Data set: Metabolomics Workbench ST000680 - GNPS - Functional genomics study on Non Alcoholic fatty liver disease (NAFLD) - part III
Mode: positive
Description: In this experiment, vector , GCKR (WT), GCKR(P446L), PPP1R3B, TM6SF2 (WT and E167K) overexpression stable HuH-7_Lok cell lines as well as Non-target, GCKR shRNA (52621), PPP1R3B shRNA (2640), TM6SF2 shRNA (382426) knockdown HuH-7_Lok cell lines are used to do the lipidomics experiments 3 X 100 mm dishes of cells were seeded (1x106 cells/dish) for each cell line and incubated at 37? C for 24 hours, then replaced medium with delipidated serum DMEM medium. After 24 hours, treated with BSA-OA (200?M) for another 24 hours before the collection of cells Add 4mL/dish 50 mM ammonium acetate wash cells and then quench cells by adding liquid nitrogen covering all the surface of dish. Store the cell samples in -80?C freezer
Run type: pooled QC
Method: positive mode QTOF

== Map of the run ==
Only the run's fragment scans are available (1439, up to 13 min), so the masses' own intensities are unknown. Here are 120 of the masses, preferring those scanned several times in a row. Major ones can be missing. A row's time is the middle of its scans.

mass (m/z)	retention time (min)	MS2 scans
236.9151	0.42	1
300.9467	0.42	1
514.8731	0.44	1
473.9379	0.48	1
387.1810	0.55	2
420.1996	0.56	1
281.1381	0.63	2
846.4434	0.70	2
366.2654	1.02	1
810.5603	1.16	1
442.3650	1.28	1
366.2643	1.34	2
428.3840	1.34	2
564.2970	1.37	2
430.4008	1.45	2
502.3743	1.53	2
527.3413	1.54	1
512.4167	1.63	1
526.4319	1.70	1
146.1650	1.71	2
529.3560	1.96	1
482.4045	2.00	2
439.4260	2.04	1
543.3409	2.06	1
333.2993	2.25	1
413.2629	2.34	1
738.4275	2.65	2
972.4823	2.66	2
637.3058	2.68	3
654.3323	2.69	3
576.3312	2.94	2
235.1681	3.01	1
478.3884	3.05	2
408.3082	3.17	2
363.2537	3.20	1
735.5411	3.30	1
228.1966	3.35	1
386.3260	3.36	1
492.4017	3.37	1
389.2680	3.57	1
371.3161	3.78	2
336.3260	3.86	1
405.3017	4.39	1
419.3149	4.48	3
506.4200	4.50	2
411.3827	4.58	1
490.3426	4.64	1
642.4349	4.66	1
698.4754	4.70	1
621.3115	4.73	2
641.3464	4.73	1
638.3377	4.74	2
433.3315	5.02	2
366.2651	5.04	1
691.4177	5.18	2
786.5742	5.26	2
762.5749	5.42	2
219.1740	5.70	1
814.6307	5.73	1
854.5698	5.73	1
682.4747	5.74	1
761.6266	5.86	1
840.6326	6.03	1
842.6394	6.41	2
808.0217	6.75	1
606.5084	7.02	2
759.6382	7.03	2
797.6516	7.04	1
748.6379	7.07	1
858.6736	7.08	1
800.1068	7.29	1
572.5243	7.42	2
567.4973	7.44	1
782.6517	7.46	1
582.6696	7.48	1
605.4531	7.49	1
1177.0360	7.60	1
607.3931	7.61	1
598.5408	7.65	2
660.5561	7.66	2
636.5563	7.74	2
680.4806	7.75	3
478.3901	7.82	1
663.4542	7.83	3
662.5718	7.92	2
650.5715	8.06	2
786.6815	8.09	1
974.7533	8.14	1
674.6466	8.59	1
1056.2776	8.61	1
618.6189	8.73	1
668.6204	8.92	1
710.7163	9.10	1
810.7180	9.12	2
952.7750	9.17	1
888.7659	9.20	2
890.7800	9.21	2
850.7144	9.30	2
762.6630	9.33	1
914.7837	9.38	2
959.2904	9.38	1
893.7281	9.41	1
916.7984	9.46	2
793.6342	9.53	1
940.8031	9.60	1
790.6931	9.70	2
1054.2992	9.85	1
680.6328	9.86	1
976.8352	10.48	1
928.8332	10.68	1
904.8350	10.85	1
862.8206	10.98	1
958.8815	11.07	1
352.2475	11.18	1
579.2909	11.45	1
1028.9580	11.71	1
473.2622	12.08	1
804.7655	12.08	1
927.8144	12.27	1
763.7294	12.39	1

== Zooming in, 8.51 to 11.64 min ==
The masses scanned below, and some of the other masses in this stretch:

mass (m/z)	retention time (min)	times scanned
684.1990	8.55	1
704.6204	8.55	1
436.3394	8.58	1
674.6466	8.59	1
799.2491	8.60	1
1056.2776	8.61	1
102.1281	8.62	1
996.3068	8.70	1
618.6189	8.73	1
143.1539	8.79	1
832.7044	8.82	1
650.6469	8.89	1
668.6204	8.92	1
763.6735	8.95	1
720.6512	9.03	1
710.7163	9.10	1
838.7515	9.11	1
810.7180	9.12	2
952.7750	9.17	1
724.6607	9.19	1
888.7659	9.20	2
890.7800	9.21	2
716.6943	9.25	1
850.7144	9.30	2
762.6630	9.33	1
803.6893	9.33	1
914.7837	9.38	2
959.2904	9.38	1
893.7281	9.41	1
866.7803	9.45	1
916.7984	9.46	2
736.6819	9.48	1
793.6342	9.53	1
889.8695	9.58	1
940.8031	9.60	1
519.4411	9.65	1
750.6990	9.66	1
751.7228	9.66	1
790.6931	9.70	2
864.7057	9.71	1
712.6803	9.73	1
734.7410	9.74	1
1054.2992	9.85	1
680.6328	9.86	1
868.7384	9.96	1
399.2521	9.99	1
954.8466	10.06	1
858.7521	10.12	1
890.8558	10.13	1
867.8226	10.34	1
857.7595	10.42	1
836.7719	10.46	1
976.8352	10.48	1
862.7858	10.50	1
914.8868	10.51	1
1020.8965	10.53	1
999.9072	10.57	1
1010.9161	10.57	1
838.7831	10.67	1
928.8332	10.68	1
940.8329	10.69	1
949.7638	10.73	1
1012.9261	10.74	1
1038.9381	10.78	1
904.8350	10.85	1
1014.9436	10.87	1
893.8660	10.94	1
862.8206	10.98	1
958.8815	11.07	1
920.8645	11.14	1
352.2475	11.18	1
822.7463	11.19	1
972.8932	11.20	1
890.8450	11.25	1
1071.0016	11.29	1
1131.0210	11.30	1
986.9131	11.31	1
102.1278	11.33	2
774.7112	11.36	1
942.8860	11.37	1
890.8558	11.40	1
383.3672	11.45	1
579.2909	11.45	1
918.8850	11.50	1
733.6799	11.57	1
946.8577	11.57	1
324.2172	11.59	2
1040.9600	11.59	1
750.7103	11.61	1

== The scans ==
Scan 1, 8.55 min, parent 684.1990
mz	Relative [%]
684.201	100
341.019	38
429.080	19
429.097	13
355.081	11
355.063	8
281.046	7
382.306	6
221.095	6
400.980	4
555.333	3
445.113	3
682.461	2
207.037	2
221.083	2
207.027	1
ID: Likely siloxane background ion. Estimated probability 0.95.

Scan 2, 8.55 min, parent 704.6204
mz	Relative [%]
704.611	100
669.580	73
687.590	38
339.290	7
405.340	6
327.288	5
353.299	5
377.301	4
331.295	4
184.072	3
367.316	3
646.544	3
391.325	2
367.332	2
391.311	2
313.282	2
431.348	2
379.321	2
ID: Precursor loses NH3 to 687.590, H2O + NH3 to 669.580. No confident formula. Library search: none.

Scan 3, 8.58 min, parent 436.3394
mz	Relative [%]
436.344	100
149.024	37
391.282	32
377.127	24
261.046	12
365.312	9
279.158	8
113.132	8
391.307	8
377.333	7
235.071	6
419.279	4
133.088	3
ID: Tentative composition C26H46NO4+. Estimated probability 0.62.
Annotated peaks: 113.132 C8H17+; 149.024 C8H5O3+; 279.158 C16H23O4+; 391.282 C24H39O4+ (loss of C2H7N); 391.307 C24H41NO3+•; 436.344 C26H46NO4+ (precursor)

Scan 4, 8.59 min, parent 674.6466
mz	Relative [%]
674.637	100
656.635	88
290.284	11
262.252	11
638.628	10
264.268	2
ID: A weak lead: Cer 44:3;O2, C44H83NO3, [M+H]+. Estimated probability 0.54.
Annotated peaks: 262.252 C18H32N+; 290.284 C20H36N+; 638.628 C44H80NO+ (loss of 2 H2O); 656.635 C44H82NO2+ (loss of H2O); 674.637 C44H84NO3+ (precursor)

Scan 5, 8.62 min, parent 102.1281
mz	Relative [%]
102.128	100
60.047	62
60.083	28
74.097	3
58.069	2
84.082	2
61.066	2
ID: Tentative composition C6H16N+.

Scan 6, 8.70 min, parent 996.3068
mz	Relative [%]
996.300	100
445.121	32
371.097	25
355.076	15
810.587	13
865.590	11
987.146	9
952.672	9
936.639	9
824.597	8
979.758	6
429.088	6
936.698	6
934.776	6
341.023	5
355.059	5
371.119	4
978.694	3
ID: Likely siloxane background ion. This scan alone may not settle the call. Estimated probability 0.93.

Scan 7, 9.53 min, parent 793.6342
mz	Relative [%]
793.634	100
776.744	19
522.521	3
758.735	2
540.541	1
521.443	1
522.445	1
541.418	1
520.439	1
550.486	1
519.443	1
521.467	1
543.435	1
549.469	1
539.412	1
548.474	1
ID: Ion formula C49H86NaO6+; adduct and structure open. Another ion of the same compound would help confirm this.

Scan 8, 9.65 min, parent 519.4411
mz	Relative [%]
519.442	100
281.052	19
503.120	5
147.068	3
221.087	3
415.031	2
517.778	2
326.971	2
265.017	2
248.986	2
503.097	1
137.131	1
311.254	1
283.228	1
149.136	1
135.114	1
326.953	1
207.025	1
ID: Likely siloxane background ion. Estimated probability 0.95.

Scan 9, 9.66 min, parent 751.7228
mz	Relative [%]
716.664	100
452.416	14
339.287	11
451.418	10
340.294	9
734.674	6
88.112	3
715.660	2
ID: Candidate ion formulas, none certain: C48H95O5+ 0.09. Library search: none.

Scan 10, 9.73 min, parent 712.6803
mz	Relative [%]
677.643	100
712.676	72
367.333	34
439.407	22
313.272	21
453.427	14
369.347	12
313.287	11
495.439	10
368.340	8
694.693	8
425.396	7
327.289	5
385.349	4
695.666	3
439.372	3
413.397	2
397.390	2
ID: Tentative composition C44H90NO5+.
Annotated peaks: 313.272 C19H37O3+; 313.287 C23H37+; 327.289 C20H39O3+; 425.396 C27H53O3+; 453.427 C29H57O3+; 677.643 C44H85O4+ (loss of H2O + NH3); 712.676 C44H90NO5+ (precursor)

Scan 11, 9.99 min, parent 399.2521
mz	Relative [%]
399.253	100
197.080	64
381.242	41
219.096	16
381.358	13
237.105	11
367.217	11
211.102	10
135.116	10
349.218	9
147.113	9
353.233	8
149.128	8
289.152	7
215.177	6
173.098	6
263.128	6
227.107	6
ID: Tentative composition C25H35O4+. Estimated probability 0.54.
Annotated peaks: 135.116 C10H15+; 197.080 C10H13O4+; 227.107 C15H15O2+; 263.128 C15H19O4+; 349.218 C24H29O2+; 381.242 C25H33O3+ (loss of H2O); 399.253 C25H35O4+ (precursor)

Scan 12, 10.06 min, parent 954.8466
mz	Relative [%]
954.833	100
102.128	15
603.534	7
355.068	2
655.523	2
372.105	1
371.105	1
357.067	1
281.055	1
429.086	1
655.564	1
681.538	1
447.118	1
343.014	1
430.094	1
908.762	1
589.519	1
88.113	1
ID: Tentative composition C61H112NO6+. Estimated probability 0.88.
Annotated peaks: 589.519 C38H69O4+; 603.534 C39H71O4+; 655.564 C43H75O4+

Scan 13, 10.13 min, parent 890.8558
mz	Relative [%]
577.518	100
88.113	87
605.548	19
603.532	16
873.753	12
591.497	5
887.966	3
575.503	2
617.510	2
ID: Tentative composition C57H112NO5+. Another ion of the same compound would help confirm this. Estimated probability 0.56.
Annotated peaks: 577.518 C37H69O4+; 605.548 C39H73O4+

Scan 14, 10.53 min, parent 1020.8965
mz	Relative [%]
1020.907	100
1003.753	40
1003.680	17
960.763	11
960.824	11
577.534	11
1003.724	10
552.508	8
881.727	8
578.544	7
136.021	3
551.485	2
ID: Tentative composition C66H118NO6+.

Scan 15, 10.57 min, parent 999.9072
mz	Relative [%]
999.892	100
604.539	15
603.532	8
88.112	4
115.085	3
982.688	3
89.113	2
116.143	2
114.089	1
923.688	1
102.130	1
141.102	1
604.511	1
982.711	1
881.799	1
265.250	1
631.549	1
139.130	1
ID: By mass alone: 116.143 C7H18N+, 115.085 C5H11N2O+, 88.112 C5H14N+. No confident formula. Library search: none.

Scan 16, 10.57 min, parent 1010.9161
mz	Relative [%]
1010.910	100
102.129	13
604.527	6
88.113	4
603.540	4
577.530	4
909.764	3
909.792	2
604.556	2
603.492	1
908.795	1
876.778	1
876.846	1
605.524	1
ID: Tentative composition C65H120NO6+. This scan alone may not settle the call. Estimated probability 0.71.
Annotated peaks: 577.530 C41H69O+; 604.527 C38H70NO4+; 604.556 C43H72O+•; 909.792 C59H105O6+; 1010.910 C65H120NO6+ (precursor)

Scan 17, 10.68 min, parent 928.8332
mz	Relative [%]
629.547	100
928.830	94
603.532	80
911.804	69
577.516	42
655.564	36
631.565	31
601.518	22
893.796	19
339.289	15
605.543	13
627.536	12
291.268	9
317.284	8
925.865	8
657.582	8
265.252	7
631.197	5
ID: triacylglycerol; TG 56:4; C59H106O6; [M+NH4]+.
Annotated peaks: 265.252 C18H33O+; 291.268 C20H35O+; 317.284 C22H37O+; 339.289 C21H39O3+; 577.516 C37H69O4+; 601.518 C39H69O4+; 603.532 C39H71O4+; 627.536 C41H71O4+; 629.547 C41H73O4+; 631.565 C41H75O4+; 655.564 C43H75O4+; 657.582 C43H77O4+; 893.796 C59H105O5+ (loss of H2O + NH3); 911.804 C59H107O6+ (loss of NH3); 928.830 C59H110NO6+ (precursor)

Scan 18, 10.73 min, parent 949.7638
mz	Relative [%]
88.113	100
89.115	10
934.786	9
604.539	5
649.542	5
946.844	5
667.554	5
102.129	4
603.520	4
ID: Appears at about the same time as scan 17, and together they fit one molecule, C59H106O6, as [M+NH4]+ there and [M+K]+ here. That would make the ion C59H106KO6+.

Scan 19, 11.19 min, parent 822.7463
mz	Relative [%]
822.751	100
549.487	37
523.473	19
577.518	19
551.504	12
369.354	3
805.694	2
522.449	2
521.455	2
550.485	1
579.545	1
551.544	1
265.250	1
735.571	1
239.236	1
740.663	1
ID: Tentative composition C51H98NO6+.

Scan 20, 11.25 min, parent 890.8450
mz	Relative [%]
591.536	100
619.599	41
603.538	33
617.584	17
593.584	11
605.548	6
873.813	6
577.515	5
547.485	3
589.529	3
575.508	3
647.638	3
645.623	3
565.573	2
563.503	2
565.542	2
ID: Tentative composition C57H110NO5+.

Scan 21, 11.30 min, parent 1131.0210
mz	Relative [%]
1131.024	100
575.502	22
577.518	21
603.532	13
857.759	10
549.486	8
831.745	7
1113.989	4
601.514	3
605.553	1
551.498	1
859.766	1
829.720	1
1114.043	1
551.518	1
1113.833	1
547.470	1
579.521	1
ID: Likely formula C71H132O8 ([M+NH4]+, ion C71H136NO8+).

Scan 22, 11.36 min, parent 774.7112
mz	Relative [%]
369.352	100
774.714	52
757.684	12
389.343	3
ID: A weak lead: CE 26:4, C53H88O2, [M+NH4]+. Estimated probability 0.65.
Annotated peaks: 369.352 C27H45+; 757.684 C53H89O2+ (loss of NH3); 774.714 C53H92NO2+ (precursor)

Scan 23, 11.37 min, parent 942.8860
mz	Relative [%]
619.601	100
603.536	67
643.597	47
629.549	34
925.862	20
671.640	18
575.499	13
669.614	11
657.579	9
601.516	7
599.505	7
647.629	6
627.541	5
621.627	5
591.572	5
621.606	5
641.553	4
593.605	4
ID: Likely formula C61H112O5 ([M+NH4]+, ion C61H116NO5+). This scan alone may not settle the call. Estimated probability 0.77.
Annotated peaks: 575.499 C37H67O4+; 591.572 C39H75O3+; 601.516 C39H69O4+; 603.536 C39H71O4+; 619.601 C41H79O3+; 629.549 C41H73O4+; 643.597 C43H79O3+; 647.629 C43H83O3+; 657.579 C43H77O4+; 669.614 C45H81O3+; 925.862 C61H113O5+ (loss of NH3)

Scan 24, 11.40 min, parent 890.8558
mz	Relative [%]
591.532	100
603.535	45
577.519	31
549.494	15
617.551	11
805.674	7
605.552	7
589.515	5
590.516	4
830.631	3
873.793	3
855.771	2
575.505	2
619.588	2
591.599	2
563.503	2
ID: Tentative composition C57H112NO5+.
Annotated peaks: 577.519 C37H69O4+; 591.532 C38H71O4+; 605.552 C39H73O4+

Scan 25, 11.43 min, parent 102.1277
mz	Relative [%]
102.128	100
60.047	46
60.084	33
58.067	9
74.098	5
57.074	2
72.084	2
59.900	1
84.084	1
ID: Tentative composition C6H16N+. May be an in-source fragment.

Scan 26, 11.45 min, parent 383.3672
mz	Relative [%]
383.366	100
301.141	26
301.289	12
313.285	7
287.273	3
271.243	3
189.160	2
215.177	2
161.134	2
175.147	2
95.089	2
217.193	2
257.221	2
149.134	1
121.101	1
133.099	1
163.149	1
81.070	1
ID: By mass alone: 163.149 C12H19+, 121.101 C9H13+, 81.070 C6H9+. No confident formula. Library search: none.

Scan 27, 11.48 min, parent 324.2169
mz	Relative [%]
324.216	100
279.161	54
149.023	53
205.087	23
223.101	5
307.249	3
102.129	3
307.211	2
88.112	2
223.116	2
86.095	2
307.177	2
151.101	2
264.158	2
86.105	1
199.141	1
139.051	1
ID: Tentative composition C18H30NO4+. This scan alone may not settle the call. Estimated probability 0.89.
Annotated peaks: 149.023 C8H5O3+; 279.161 C16H23O4+ (loss of C2H7N); 324.216 C18H30NO4+ (precursor)

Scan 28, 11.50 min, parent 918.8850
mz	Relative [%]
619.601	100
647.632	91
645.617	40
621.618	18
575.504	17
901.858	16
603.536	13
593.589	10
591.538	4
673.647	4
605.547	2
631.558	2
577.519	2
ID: Tentative composition C59H116NO5+.
Annotated peaks: 593.589 C39H77O3+; 619.601 C41H79O3+; 621.618 C41H81O3+; 645.617 C43H81O3+; 647.632 C43H83O3+; 901.858 C59H113O5+ (loss of NH3)

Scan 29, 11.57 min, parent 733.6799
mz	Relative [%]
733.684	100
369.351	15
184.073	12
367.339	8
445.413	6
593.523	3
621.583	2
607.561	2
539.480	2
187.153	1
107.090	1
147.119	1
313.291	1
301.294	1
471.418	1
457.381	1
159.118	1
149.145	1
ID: By mass alone: 159.118 C12H15+. No confident formula. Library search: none.

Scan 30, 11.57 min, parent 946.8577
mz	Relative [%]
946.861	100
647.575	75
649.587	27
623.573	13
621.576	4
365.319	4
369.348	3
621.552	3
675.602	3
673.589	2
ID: Tentative composition C63H112NO4+. Estimated probability 0.53.
Annotated peaks: 365.319 C27H41+; 623.573 C43H75O2+; 647.575 C45H75O2+; 649.587 C45H77O2+; 946.861 C63H112NO4+ (precursor)
Ranked candidates for C63H108O4 [M+NH4]+: 15% CCCCCC=CCC=CCCCCCCCC(=O)OC(CC=CCCCCCCCC(=O)OC1CCC2(C)C(=CCC3C2CCC2(C)C(C(C)CCCC(C)C)CCC32)C1)CCCCCC (in silico); 85% not listed

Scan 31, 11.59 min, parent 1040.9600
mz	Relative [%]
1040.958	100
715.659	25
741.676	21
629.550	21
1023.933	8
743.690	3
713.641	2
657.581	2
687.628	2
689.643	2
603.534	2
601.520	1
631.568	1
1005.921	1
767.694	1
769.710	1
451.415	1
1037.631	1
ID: Likely formula C67H122O6 ([M+NH4]+, ion C67H126NO6+). Estimated probability 0.72.
Annotated peaks: 601.520 C39H69O4+; 603.534 C39H71O4+; 629.550 C41H73O4+; 631.568 C41H75O4+; 657.581 C43H77O4+; 687.628 C45H83O4+; 689.643 C45H85O4+; 713.641 C47H85O4+; 715.659 C47H87O4+; 741.676 C49H89O4+; 743.690 C49H91O4+; 767.694 C51H91O4+; 1005.921 C67H121O5+ (loss of H2O + NH3); 1023.933 C67H123O6+ (loss of NH3); 1040.958 C67H126NO6+ (precursor)

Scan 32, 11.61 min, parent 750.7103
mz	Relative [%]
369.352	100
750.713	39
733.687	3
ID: Level 3: CE 24:2 | C51H88O2 | [M+NH4]+.
Annotated peaks: 369.352 C27H45+; 750.713 C51H92NO2+ (precursor)

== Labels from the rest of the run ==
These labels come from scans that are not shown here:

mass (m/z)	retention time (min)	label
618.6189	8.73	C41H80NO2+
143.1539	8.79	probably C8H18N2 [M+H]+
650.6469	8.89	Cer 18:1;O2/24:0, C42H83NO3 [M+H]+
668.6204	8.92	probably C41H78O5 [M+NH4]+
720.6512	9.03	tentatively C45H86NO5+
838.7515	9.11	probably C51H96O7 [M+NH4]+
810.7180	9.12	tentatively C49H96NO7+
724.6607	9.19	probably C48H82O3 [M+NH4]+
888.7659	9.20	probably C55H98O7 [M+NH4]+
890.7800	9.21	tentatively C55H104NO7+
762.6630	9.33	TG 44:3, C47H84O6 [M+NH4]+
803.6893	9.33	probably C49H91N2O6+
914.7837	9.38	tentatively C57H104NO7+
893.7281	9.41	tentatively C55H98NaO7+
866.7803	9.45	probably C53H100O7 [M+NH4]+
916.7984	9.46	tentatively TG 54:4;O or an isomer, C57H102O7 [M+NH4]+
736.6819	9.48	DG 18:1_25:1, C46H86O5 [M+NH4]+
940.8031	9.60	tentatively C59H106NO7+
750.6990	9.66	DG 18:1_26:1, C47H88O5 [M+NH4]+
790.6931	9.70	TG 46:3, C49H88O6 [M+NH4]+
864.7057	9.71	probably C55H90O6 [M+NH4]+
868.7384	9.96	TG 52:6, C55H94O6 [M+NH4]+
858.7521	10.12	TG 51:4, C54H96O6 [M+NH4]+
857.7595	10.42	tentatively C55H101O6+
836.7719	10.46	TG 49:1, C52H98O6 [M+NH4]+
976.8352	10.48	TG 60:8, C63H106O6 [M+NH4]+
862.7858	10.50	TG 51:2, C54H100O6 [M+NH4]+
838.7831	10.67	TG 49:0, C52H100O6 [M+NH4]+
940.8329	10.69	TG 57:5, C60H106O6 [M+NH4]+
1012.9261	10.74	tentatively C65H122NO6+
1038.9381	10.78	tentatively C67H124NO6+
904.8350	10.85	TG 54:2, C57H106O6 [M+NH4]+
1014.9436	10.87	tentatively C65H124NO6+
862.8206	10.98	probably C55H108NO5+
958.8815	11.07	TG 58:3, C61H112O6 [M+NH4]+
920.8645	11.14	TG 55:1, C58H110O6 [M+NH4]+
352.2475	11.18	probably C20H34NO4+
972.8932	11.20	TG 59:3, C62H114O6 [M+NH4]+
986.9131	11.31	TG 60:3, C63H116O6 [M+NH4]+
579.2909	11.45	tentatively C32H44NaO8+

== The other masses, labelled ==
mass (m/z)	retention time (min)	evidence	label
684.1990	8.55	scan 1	probably a siloxane background ion
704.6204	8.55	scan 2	unknown
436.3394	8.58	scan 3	tentatively C26H46NO4+
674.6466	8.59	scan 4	tentatively Cer 44:3;O2, C44H83NO3 [M+H]+
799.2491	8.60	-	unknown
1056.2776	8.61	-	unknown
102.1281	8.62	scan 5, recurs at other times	tentatively C6H16N+ (perhaps background, or a peak's tail)
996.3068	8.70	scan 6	probably a siloxane background ion
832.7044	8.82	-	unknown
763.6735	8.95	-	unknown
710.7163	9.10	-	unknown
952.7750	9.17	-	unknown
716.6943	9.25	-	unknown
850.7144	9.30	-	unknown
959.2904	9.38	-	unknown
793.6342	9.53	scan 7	probably C49H86NaO6+
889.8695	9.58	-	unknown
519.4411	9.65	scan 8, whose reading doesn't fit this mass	unknown
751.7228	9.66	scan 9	unknown
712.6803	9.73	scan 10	tentatively C44H90NO5+
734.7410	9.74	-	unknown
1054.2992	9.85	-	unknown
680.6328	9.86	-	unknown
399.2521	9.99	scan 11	tentatively C25H35O4+
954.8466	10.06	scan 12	tentatively C61H112NO6+
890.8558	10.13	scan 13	tentatively C57H112NO5+
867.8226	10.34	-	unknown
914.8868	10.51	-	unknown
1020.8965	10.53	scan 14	tentatively C66H118NO6+
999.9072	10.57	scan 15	unknown
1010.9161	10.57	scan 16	tentatively C65H120NO6+
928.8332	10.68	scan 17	TG 56:4, C59H106O6 [M+NH4]+
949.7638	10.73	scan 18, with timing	probably [M+K]+ of the molecule that gives 928.8332 (TG 56:4)
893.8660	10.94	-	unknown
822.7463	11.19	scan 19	perhaps an isotope peak of C51H98NO6+
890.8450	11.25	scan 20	perhaps an isotope peak of C57H110NO5+
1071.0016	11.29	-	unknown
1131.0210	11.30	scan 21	probably C71H132O8 [M+NH4]+
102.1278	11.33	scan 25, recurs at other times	tentatively C6H16N+ (perhaps background, or a peak's tail)
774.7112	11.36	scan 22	tentatively CE 26:4, C53H88O2 [M+NH4]+
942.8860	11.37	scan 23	probably C61H112O5 [M+NH4]+
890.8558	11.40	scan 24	tentatively C57H112NO5+
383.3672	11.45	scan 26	unknown
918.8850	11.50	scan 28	tentatively C59H116NO5+
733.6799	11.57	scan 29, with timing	probably [M+H]+ of the molecule that gives 750.7103 (CE 24:2)
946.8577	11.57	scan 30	tentatively C63H112NO4+
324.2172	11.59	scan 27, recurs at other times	tentatively C18H30NO4+ (perhaps background, or a peak's tail)
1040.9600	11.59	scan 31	probably C67H122O6 [M+NH4]+
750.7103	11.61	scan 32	CE 24:2, C51H88O2 [M+NH4]+

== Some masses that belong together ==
- At 10.68 min, 2 masses probably come from one molecule, TG 56:4 (C59H106O6): 928.8332 [M+NH4]+ and 949.7638 [M+K]+.
- At 11.61 min, 2 masses probably come from one molecule, CE 24:2 (C51H88O2): 750.7103 [M+NH4]+ and 733.6799 [M+H]+.